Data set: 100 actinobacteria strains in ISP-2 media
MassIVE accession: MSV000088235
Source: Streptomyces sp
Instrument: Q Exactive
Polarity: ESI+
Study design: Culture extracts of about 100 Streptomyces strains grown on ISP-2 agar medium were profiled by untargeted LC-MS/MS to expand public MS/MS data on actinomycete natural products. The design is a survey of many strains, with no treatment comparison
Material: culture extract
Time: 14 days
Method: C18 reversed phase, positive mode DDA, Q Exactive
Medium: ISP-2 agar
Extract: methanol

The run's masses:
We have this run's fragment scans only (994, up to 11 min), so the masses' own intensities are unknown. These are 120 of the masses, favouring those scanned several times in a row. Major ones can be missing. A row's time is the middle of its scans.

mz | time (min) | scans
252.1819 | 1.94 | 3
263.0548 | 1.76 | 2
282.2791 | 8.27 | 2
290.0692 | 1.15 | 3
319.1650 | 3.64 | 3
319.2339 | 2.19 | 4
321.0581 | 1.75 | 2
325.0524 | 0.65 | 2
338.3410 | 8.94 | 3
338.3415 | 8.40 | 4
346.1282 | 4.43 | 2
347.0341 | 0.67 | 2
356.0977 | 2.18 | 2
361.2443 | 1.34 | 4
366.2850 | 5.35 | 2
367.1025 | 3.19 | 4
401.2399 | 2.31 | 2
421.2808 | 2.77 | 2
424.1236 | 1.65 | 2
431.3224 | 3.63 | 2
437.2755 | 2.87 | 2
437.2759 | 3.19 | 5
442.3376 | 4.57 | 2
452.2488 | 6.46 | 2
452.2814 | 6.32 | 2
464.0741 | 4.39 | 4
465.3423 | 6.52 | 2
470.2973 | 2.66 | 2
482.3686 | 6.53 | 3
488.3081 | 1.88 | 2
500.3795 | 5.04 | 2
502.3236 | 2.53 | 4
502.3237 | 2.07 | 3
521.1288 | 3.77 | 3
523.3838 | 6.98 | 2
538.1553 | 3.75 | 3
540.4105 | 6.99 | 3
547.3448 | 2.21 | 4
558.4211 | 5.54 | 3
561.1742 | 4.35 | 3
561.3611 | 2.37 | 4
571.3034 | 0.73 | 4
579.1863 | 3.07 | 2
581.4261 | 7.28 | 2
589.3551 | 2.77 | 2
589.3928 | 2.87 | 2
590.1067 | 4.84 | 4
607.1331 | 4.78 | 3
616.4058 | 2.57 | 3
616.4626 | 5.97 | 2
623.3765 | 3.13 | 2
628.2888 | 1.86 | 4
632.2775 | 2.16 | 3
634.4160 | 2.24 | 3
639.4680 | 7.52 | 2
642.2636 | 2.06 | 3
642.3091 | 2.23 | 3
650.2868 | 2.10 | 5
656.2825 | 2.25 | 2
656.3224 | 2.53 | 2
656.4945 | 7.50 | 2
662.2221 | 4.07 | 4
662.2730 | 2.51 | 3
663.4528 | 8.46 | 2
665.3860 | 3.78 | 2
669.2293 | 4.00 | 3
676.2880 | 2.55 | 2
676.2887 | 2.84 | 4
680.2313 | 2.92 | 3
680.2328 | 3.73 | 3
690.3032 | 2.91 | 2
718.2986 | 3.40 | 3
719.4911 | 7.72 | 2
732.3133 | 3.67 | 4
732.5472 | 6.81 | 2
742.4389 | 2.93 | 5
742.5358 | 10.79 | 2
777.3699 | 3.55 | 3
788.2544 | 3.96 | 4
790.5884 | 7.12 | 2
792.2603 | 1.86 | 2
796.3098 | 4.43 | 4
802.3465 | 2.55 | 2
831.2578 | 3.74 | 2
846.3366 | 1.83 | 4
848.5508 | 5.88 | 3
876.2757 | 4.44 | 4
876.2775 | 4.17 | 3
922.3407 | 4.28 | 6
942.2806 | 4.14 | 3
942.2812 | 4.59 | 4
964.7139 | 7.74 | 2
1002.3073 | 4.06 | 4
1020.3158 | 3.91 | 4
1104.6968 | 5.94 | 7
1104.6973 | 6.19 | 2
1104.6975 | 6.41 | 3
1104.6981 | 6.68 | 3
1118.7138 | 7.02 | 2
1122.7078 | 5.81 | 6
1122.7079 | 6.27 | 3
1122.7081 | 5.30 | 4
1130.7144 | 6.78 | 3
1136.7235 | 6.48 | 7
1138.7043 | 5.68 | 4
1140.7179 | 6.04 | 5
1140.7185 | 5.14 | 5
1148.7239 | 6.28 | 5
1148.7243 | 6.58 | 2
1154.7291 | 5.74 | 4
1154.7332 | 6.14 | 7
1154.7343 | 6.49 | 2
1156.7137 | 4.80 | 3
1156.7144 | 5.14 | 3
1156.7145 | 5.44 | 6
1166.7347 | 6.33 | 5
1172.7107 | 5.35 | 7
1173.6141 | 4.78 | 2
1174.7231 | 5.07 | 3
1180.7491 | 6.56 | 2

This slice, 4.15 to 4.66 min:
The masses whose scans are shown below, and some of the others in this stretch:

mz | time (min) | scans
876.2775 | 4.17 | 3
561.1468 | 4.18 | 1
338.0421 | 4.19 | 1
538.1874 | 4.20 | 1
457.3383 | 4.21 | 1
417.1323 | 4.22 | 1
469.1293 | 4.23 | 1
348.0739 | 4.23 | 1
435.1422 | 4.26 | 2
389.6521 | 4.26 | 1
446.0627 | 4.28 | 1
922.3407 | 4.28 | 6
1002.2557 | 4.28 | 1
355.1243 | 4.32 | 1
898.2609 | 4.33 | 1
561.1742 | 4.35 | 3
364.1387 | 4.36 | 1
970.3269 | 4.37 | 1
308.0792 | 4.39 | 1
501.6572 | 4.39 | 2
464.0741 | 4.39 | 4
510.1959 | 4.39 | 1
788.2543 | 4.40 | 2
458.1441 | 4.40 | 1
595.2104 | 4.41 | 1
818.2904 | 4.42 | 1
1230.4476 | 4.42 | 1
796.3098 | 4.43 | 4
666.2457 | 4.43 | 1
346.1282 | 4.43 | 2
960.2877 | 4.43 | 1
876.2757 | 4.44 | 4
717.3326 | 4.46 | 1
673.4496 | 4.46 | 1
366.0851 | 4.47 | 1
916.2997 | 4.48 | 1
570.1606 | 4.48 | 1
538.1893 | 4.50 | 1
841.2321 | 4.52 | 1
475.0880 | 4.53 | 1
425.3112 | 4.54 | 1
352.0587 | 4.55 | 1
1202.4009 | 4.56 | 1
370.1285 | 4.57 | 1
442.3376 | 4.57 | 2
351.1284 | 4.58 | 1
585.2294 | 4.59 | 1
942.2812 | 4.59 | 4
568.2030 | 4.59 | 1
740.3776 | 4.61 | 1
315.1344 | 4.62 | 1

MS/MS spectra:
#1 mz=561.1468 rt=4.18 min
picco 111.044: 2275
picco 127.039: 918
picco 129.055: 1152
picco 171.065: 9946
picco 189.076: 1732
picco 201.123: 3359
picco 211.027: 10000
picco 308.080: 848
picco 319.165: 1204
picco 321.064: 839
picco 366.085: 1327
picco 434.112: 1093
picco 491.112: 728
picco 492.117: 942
Low-mass fragments fit 129.055 C6H9O3+, 127.039 C6H7O3+, 111.044 C6H7O2+.

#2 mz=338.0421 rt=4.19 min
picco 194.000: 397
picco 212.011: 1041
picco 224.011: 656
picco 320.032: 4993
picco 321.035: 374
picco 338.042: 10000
Precursor loses H2O to 320.032. Formula candidates: C15H13ClNO6+, score 0.46.

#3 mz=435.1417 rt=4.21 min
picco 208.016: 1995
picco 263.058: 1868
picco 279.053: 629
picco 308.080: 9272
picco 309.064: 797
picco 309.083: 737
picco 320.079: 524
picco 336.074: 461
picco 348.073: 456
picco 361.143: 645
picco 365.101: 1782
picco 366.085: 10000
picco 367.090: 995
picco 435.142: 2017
Level 2: C20H23ClN4O5 | [M+H]+ | Cn1cc(C2=NC(C)(C(=O)NC(C(=O)O)C3CCCN3)CO2)c2c(O)cc(Cl)cc21. Compound class: Organic acids and derivatives > Carboxylic acids and derivatives.
Fragment ions: 208.016: C10H7ClNO2+ | 263.058: C13H12ClN2O2+ (piece *C1(C)COC(c2cn(C)c3cc(Cl)cc(O)c23)=N1) | 279.053: C13H12ClN2O3+ | 308.080: C14H15ClN3O3+ (piece *NC(=O)C1(C)COC(c2cn(C)c3cc(Cl)cc(O)c23)=N1) | 309.064: C14H14ClN2O4+ | 320.079: C15H15ClN3O3+ | 336.074: C15H15ClN3O4+ (loss of C5H9NO) | 348.073: C16H15ClN3O4+ (loss of C4H9NO) | 361.143: C18H22ClN4O2+ (loss of C2H2O3) | 366.085: C16H17ClN3O5+ (loss of C4H7N) | 435.142: C20H24ClN4O5+ (precursor)

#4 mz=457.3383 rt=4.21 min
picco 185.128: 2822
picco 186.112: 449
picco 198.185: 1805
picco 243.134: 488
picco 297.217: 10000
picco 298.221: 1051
Best ion formula, uncertain: C23H45N4O5+. Confidence 0.51.
Fragment ions: 185.128: C9H17N2O2+ | 186.112: C9H16NO3+ | 198.185: C12H24NO+ | 243.134: C11H19N2O4+ | 297.217: C16H29N2O3+

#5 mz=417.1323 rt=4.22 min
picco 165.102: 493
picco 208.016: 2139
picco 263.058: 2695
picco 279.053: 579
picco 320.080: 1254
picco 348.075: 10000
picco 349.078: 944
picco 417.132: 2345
Appears at about the same time as scan 3, and together they fit one molecule, C20H23ClN4O5, as [M+H]+ there and [M+H-H2O]+ here. That would make the ion C20H22ClN4O4+.
Fragment ions: 165.102: C9H13N2O+ | 208.016: C10H7ClNO2+ | 263.058: C13H12ClN2O2+ | 279.053: C13H12ClN2O3+ | 320.080: C15H15ClN3O3+ (loss of C5H7NO) | 348.075: C16H15ClN3O4+ (loss of C4H7N) | 417.132: C20H22ClN4O4+ (precursor)

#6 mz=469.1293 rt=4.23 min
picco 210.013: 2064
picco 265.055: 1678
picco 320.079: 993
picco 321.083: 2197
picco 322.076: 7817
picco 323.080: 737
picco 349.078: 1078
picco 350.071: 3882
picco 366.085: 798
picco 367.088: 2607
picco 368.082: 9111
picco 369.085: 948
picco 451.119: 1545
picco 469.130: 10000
Precursor loses H2O to 451.119.

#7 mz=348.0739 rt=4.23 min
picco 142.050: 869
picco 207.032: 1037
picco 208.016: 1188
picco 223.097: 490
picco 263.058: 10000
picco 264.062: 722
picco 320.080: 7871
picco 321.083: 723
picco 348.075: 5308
Precursor loses CO to 320.080. Low-mass fragments fit 142.050 C6H8NO3+. Formula candidates: C15H15N3O5P+, score 0.11; C16H15ClN3O4+, score 0.10.

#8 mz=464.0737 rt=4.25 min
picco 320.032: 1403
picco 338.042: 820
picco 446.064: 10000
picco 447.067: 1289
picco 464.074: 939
Precursor loses H2O to 446.064. Formula candidates: C25H15NNaO7+, score 0.85. Top candidate: [M+Na]+ of C25H15NO7.

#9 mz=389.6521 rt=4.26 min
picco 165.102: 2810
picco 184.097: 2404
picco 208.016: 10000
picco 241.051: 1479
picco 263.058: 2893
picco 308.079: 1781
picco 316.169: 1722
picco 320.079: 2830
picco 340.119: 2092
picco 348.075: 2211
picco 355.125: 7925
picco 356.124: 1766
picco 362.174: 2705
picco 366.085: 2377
Low-mass fragments fit 165.102 C9H13N2O+.

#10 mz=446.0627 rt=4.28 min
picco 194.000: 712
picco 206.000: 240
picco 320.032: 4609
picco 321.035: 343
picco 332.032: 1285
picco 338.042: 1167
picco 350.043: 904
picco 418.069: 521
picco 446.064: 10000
Precursor loses CO to 418.069. Formula candidates: C13H21ClN3O10S+, score 0.22.

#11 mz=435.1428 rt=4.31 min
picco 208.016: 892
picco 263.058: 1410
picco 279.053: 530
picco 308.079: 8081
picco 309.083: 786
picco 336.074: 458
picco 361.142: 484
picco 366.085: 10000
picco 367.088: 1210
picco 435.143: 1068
Level 2: C20H23ClN4O5 | [M+H]+ | Cn1cc(C2=NC(C)(C(=O)NC(C(=O)O)C3CCCN3)CO2)c2c(O)cc(Cl)cc21.
Fragment ions: 208.016: C10H7ClNO2+ | 263.058: C13H12ClN2O2+ (piece *C1(C)COC(c2cn(C)c3cc(Cl)cc(O)c23)=N1) | 279.053: C13H12ClN2O3+ | 308.079: C14H15ClN3O3+ (piece *NC(=O)C1(C)COC(c2cn(C)c3cc(Cl)cc(O)c23)=N1) | 336.074: C15H15ClN3O4+ (loss of C5H9NO) | 361.142: C18H22ClN4O2+ (loss of C2H2O3) | 366.085: C16H17ClN3O5+ (loss of C4H7N) | 435.143: C20H24ClN4O5+ (precursor)

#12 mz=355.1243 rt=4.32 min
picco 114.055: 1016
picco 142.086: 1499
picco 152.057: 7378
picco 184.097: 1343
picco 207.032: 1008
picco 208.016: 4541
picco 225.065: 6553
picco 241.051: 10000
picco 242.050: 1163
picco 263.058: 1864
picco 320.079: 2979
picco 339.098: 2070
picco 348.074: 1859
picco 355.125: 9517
Low-mass fragments fit 142.086 C7H12NO2+, 114.055 C5H8NO2+.

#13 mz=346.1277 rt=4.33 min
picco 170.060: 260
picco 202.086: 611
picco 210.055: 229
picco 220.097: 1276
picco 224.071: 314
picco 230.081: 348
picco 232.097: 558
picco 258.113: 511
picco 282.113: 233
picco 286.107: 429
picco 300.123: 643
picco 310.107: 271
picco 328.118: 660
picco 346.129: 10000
Ion formula C18H20NO6+; adduct and structure open. Confidence 1.00.
Fragment ions: 170.060: C11H8NO+ | 202.086: C12H12NO2+ | 210.055: C13H8NO2+ | 220.097: C12H14NO3+ | 224.071: C14H10NO2+ | 230.081: C13H12NO3+ | 232.097: C13H14NO3+ | 258.113: C15H16NO3+ (loss of C3H4O3) | 282.113: C17H16NO3+ (loss of CH2O2 + H2O) | 286.107: C16H16NO4+ (loss of C2H4O2) | 300.123: C17H18NO4+ (loss of CH2O2) | 310.107: C18H16NO4+ (loss of 2 H2O) | 328.118: C18H18NO5+ (loss of H2O) | 346.129: C18H20NO6+ (precursor)

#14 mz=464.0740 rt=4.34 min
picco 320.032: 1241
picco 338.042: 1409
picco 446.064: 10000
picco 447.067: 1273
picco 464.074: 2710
Precursor loses H2O to 446.064. Formula candidates: C25H15NNaO7+, score 0.75; C22H19KNO8+, score 0.22. Top candidate: [M+Na]+ of C25H15NO7.

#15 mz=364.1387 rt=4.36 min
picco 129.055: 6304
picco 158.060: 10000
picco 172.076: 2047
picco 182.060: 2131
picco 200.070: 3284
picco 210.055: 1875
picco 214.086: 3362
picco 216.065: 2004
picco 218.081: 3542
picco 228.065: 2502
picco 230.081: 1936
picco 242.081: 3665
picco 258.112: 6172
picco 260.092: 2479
Likely formula C18H21NO7 ([M+H]+, ion C18H22NO7+). Confidence 0.96.
Fragment ions: 129.055: C6H9O3+ | 158.060: C10H8NO+ | 172.076: C11H10NO+ | 182.060: C12H8NO+ | 200.070: C12H10NO2+ | 214.086: C13H12NO2+ | 216.065: C12H10NO3+ | 218.081: C12H12NO3+ | 228.065: C13H10NO3+ | 230.081: C13H12NO3+ | 242.081: C14H12NO3+ | 258.112: C15H16NO3+ | 260.092: C14H14NO4+

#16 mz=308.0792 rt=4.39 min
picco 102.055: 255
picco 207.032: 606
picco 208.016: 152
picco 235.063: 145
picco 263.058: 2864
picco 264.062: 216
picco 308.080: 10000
Best ion formula, uncertain: C14H15ClN3O3+. Confidence 0.80.
Fragment ions: 102.055: C4H8NO2+ | 207.032: C10H8ClN2O+ | 208.016: C10H7ClNO2+ | 235.063: C12H12ClN2O+ (loss of C2H3NO2) | 263.058: C13H12ClN2O2+ (loss of CH3NO) | 308.080: C14H15ClN3O3+ (precursor)

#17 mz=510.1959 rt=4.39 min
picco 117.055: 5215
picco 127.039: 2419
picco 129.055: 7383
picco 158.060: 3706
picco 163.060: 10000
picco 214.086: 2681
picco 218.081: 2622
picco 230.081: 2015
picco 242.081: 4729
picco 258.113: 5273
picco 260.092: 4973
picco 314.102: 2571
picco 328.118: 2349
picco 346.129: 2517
Best ion formula, uncertain: C24H32NO11+. Confidence 0.81.
Fragment ions: 117.055: C5H9O3+ | 127.039: C6H7O3+ | 129.055: C6H9O3+ | 158.060: C10H8NO+ | 163.060: C6H11O5+ | 214.086: C13H12NO2+ | 218.081: C12H12NO3+ | 230.081: C13H12NO3+ | 242.081: C14H12NO3+ | 258.113: C15H16NO3+ | 260.092: C14H14NO4+ | 314.102: C17H16NO5+ | 328.118: C18H18NO5+ | 346.129: C18H20NO6+

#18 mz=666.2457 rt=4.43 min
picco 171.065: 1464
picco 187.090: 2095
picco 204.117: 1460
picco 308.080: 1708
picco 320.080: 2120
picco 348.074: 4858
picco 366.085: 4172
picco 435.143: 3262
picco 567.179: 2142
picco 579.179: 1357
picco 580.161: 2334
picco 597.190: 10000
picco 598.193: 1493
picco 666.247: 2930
Precursor ion composition C33H35F3N7O3S+; no structure assigned.
Fragment ions: 204.117: C8H18N3OS+ | 579.179: C29H26F3N6O2S+ (loss of C4H9NO) | 580.161: C29H25F3N5O3S+ (loss of C4H10N2) | 597.190: C29H28F3N6O3S+ (loss of C4H7N) | 666.247: C33H35F3N7O3S+ (precursor)

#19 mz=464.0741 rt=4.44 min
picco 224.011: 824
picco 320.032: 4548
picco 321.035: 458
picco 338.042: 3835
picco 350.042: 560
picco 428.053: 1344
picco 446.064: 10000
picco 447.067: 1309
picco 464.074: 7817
The ion is best explained as C20H11FN7O6+.

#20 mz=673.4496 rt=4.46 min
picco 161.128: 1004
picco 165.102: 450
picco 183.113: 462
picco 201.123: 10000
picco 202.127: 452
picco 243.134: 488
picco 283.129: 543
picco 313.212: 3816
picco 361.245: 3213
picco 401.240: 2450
Best ion formula, uncertain: C32H61N6O9+. Confidence 0.51.
Fragment ions: 161.128: C7H17N2O2+ | 165.102: C9H13N2O+ | 183.113: C9H15N2O2+ | 201.123: C9H17N2O3+ | 243.134: C11H19N2O4+ | 283.129: C13H19N2O5+ | 361.245: C16H33N4O5+ | 401.240: C18H33N4O6+

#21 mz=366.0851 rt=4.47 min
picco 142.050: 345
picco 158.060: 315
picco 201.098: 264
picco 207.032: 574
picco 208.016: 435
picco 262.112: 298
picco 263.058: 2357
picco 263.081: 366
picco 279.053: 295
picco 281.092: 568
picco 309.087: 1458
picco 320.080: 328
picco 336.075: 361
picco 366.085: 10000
Precursor loses CH2O to 336.075, CH2O2 to 320.080. Low-mass fragments fit 142.050 C6H8NO3+.

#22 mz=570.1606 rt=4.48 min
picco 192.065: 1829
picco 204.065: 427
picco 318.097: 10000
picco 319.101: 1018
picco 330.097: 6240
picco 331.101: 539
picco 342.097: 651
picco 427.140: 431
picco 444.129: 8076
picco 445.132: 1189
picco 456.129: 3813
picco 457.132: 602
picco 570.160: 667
Formula candidates: C28H28NO12+, score 0.71. Under C28H28NO12+: assigned ions: 456.129 C23H22NO9+, 444.129 C22H22NO9+, 427.140 C23H23O8+, 342.097 C18H16NO6+, 330.097 C17H16NO6+, 318.097 C16H16NO6+, 204.065 C11H10NO3+, 192.065 C10H10NO3+.

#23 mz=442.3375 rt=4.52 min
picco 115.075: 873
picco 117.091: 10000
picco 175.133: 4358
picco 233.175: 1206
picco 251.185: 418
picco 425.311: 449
Likely PPG (7), CC(O)COC(C)COC(C)COC(C)COC(C)COC(C)COC(C)CO (C21H44O8, [M+NH4]+). Confidence 0.76.
Possible structures for C21H44O8 [M+NH4]+ (probability): PPG (7), CC(O)COC(C)COC(C)COC(C)COC(C)COC(C)COC(C)CO (0.76) | CC(O)COCC(C)OCC(C)OCC(C)OCC(C)OCC(C)OCC(C)O (0.04) | none of these (0.20)
Fragment ions: 115.075: C6H11O2+ | 117.091: C6H13O2+ | 175.133: C9H19O3+ | 233.175: C12H25O4+ | 251.185: C12H27O5+ | 425.311: C21H45O8+ (loss of NH3)

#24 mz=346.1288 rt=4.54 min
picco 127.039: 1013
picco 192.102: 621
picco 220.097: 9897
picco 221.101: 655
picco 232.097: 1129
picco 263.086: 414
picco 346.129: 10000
Appears at about the same time as scan 15, and the two masses fit one molecule, C18H21NO7, as [M+H]+ there and [M+H-H2O]+ here. So this ion is probably C18H20NO6+.
Fragment ions: 127.039: C6H7O3+ | 192.102: C11H14NO2+ | 220.097: C12H14NO3+ | 232.097: C13H14NO3+ | 346.129: C18H20NO6+ (precursor)

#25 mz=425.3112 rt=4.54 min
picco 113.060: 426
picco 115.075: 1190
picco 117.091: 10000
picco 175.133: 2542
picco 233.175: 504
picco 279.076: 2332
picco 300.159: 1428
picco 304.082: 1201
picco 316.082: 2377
Appears at about the same time as scan 23, and the two masses fit one molecule, C21H44O8, as [M+NH4]+ there and [M+H]+ here. [M+H]+ of C21H44O8; a weak lead is PPG (7), CC(O)COC(C)COC(C)COC(C)COC(C)COC(C)COC(C)CO or something close to it. Another ion of the same compound would help confirm this. Confidence 0.50.
Fragment ions: 113.060: C6H9O2+ | 115.075: C6H11O2+ | 117.091: C6H13O2+ | 175.133: C9H19O3+ | 233.175: C12H25O4+

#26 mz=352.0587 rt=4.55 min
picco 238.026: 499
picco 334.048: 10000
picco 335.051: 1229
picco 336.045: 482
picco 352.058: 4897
Precursor loses H2O to 334.048. Formula candidates: C15H15NO7P+, score 0.73; C16H15ClNO6+, score 0.17. Top candidate: [M+H]+ of C15H14NO7P. Under C15H15NO7P+: peaks explained: 334.048 C15H13NO6P+, 238.026 C10H9NO4P+.

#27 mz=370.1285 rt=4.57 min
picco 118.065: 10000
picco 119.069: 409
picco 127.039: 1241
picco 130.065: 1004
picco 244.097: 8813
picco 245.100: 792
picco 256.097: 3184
Best ion formula, uncertain: C20H20NO6+. A better scan would help confirm this. Confidence 0.75.
Fragment ions: 118.065: C8H8N+ | 127.039: C6H7O3+ | 130.065: C9H8N+ | 244.097: C14H14NO3+ | 256.097: C15H14NO3+

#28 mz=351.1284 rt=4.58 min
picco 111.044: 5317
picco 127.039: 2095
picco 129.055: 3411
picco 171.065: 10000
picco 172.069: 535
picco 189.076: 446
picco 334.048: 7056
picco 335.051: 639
Likely formula C14H22O10 ([M+H]+, ion C14H23O10+). Confidence 0.74.
Fragment ions: 111.044: C6H7O2+ | 127.039: C6H7O3+ | 129.055: C6H9O3+ | 171.065: C8H11O4+ | 189.076: C8H13O5+

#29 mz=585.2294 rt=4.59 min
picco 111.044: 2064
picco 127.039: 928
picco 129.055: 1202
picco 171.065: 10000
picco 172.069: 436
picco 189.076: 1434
Best ion formula, uncertain: C26H37N2O13+. Another ion of the same compound would help confirm this. Confidence 0.86.
Fragment ions: 111.044: C6H7O2+ | 127.039: C6H7O3+ | 129.055: C6H9O3+ | 171.065: C8H11O4+ | 189.076: C8H13O5+

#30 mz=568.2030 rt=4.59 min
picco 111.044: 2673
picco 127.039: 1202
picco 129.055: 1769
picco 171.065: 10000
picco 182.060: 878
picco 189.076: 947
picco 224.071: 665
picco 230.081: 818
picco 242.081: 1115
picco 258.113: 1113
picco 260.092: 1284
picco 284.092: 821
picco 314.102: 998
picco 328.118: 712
Likely formula C26H30O13 ([M+NH4]+, ion C26H34NO13+). Confidence 0.78.
Fragment ions: 111.044: C6H7O2+ | 127.039: C6H7O3+ | 129.055: C6H9O3+ | 171.065: C8H11O4+ | 182.060: C12H8NO+ | 189.076: C8H13O5+ | 224.071: C14H10NO2+ | 230.081: C13H12NO3+ | 242.081: C14H12NO3+ | 258.113: C15H16NO3+ | 260.092: C14H14NO4+ | 284.092: C16H14NO4+ | 314.102: C17H16NO5+ | 328.118: C18H18NO5+

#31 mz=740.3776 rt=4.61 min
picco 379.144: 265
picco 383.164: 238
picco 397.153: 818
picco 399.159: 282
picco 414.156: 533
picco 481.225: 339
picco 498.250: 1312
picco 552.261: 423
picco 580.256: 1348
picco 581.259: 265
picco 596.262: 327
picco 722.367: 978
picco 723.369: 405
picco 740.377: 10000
Precursor loses H2O to 722.367.

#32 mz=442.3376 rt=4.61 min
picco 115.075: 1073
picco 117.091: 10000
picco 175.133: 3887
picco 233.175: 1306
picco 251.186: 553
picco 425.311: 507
Likely PPG (7), CC(O)COC(C)COC(C)COC(C)COC(C)COC(C)COC(C)CO (C21H44O8, [M+NH4]+). Confidence 0.76. Class: Organooxygen compounds.
Possible structures for C21H44O8 [M+NH4]+ (probability): PPG (7), CC(O)COC(C)COC(C)COC(C)COC(C)COC(C)COC(C)CO (0.76) | CC(O)COCC(C)OCC(C)OCC(C)OCC(C)OCC(C)OCC(C)O (0.04) | none of these (0.20)
Fragment ions: 115.075: C6H11O2+ | 117.091: C6H13O2+ | 175.133: C9H19O3+ | 233.175: C12H25O4+ | 251.186: C12H27O5+ | 425.311: C21H45O8+ (loss of NH3)

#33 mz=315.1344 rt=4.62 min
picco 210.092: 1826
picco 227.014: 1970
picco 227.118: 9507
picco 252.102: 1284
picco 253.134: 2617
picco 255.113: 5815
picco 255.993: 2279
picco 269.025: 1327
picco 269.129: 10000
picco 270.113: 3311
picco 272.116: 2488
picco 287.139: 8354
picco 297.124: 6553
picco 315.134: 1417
Likely formula C17H18N2O4 ([M+H]+, ion C17H19N2O4+). Confidence 0.94. Class: Tetrapyrroles and derivatives.
Possible structures for C17H18N2O4 [M+H]+ (probability): C=CC1=C(C)C(=O)NC1=Cc1[nH]c(C=O)c(CCC(=O)O)c1C (0.18) | C=CC1=C(C)C(=Cc2[nH]c(C=O)c(CCC(=O)O)c2C)NC1=O (0.09) | none of these (0.73)
Fragment ions: 210.092: C14H12NO+ | 227.118: C14H15N2O+ (loss of C3H4O3) | 252.102: C16H14NO2+ (loss of CH5NO2) | 253.134: C16H17N2O+ (loss of CH2O3) | 255.113: C15H15N2O2+ (loss of C2H4O2) | 269.129: C16H17N2O2+ (loss of CH2O2) | 270.113: C16H16NO3+ (loss of CH3NO) | 272.116: C15H16N2O3+• | 287.139: C16H19N2O3+ (loss of CO) | 297.124: C17H17N2O3+ (loss of H2O) | 315.134: C17H19N2O4+ (precursor)

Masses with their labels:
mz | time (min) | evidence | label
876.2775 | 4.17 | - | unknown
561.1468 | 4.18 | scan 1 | unknown
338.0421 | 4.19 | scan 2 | unknown
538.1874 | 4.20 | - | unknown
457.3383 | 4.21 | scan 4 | tentatively C23H45N4O5+
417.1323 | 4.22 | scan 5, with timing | probably [M+H-H2O]+ of the molecule that gives 435.1422 (C20H23ClN4O5)
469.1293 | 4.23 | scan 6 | unknown
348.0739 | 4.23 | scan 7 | unknown
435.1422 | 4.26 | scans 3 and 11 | putatively Cn1cc(C2=NC(C)(C(=O)NC(C(=O)O)C3CCCN3)CO2)c2c(O)cc(Cl)cc21, C20H23ClN4O5 [M+H]+
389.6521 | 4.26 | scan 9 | unknown
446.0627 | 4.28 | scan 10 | unknown
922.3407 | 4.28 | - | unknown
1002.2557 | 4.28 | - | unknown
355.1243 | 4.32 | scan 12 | unknown
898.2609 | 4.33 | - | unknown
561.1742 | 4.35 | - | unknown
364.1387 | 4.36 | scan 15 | probably C18H21NO7 [M+H]+
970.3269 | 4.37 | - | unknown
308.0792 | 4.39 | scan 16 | tentatively C14H15ClN3O3+
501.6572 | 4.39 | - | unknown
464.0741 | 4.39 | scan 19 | C20H11FN7O6+
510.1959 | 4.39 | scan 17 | tentatively C24H32NO11+
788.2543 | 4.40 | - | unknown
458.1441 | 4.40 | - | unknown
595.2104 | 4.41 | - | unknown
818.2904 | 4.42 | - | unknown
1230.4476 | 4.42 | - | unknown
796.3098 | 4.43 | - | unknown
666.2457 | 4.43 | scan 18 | C33H35F3N7O3S+
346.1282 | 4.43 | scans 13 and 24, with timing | probably [M+H-H2O]+ of the molecule that gives 364.1387 (C18H21NO7)
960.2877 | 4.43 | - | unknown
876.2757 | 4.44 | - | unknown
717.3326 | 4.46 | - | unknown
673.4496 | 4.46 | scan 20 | tentatively C32H61N6O9+
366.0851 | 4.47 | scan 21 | unknown
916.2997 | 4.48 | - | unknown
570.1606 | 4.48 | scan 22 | unknown
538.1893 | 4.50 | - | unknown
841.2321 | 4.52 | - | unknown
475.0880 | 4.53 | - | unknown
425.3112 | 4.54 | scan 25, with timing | probably [M+H]+ of the molecule that gives 442.3376 (likely PPG (7)), usually a lab contaminant
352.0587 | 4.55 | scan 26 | unknown
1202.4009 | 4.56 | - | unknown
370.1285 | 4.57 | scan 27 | tentatively C20H20NO6+
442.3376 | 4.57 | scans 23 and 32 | likely PPG (7), C21H44O8 [M+NH4]+, usually a lab contaminant
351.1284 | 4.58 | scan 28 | probably C14H22O10 [M+H]+
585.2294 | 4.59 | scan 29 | tentatively C26H37N2O13+
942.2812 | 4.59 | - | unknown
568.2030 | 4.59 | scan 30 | probably C26H30O13 [M+NH4]+
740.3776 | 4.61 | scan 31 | unknown
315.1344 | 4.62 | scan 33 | probably C17H18N2O4 [M+H]+

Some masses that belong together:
- At 4.26 min, 2 masses probably come from one molecule, putatively Cn1cc(C2=NC(C)(C(=O)NC(C(=O)O)C3CCCN3)CO2)c2c(O)cc(Cl)cc21 (C20H23ClN4O5): 435.1422 [M+H]+ and 417.1323 [M+H-H2O]+.
- At 4.36 min, 2 masses probably come from one molecule, C18H21NO7: 364.1387 [M+H]+ and 346.1282 [M+H-H2O]+.
- At 4.57 min, 2 masses probably come from one molecule, likely PPG (7) (C21H44O8), usually a lab contaminant: 442.3376 [M+NH4]+ and 425.3112 [M+H]+.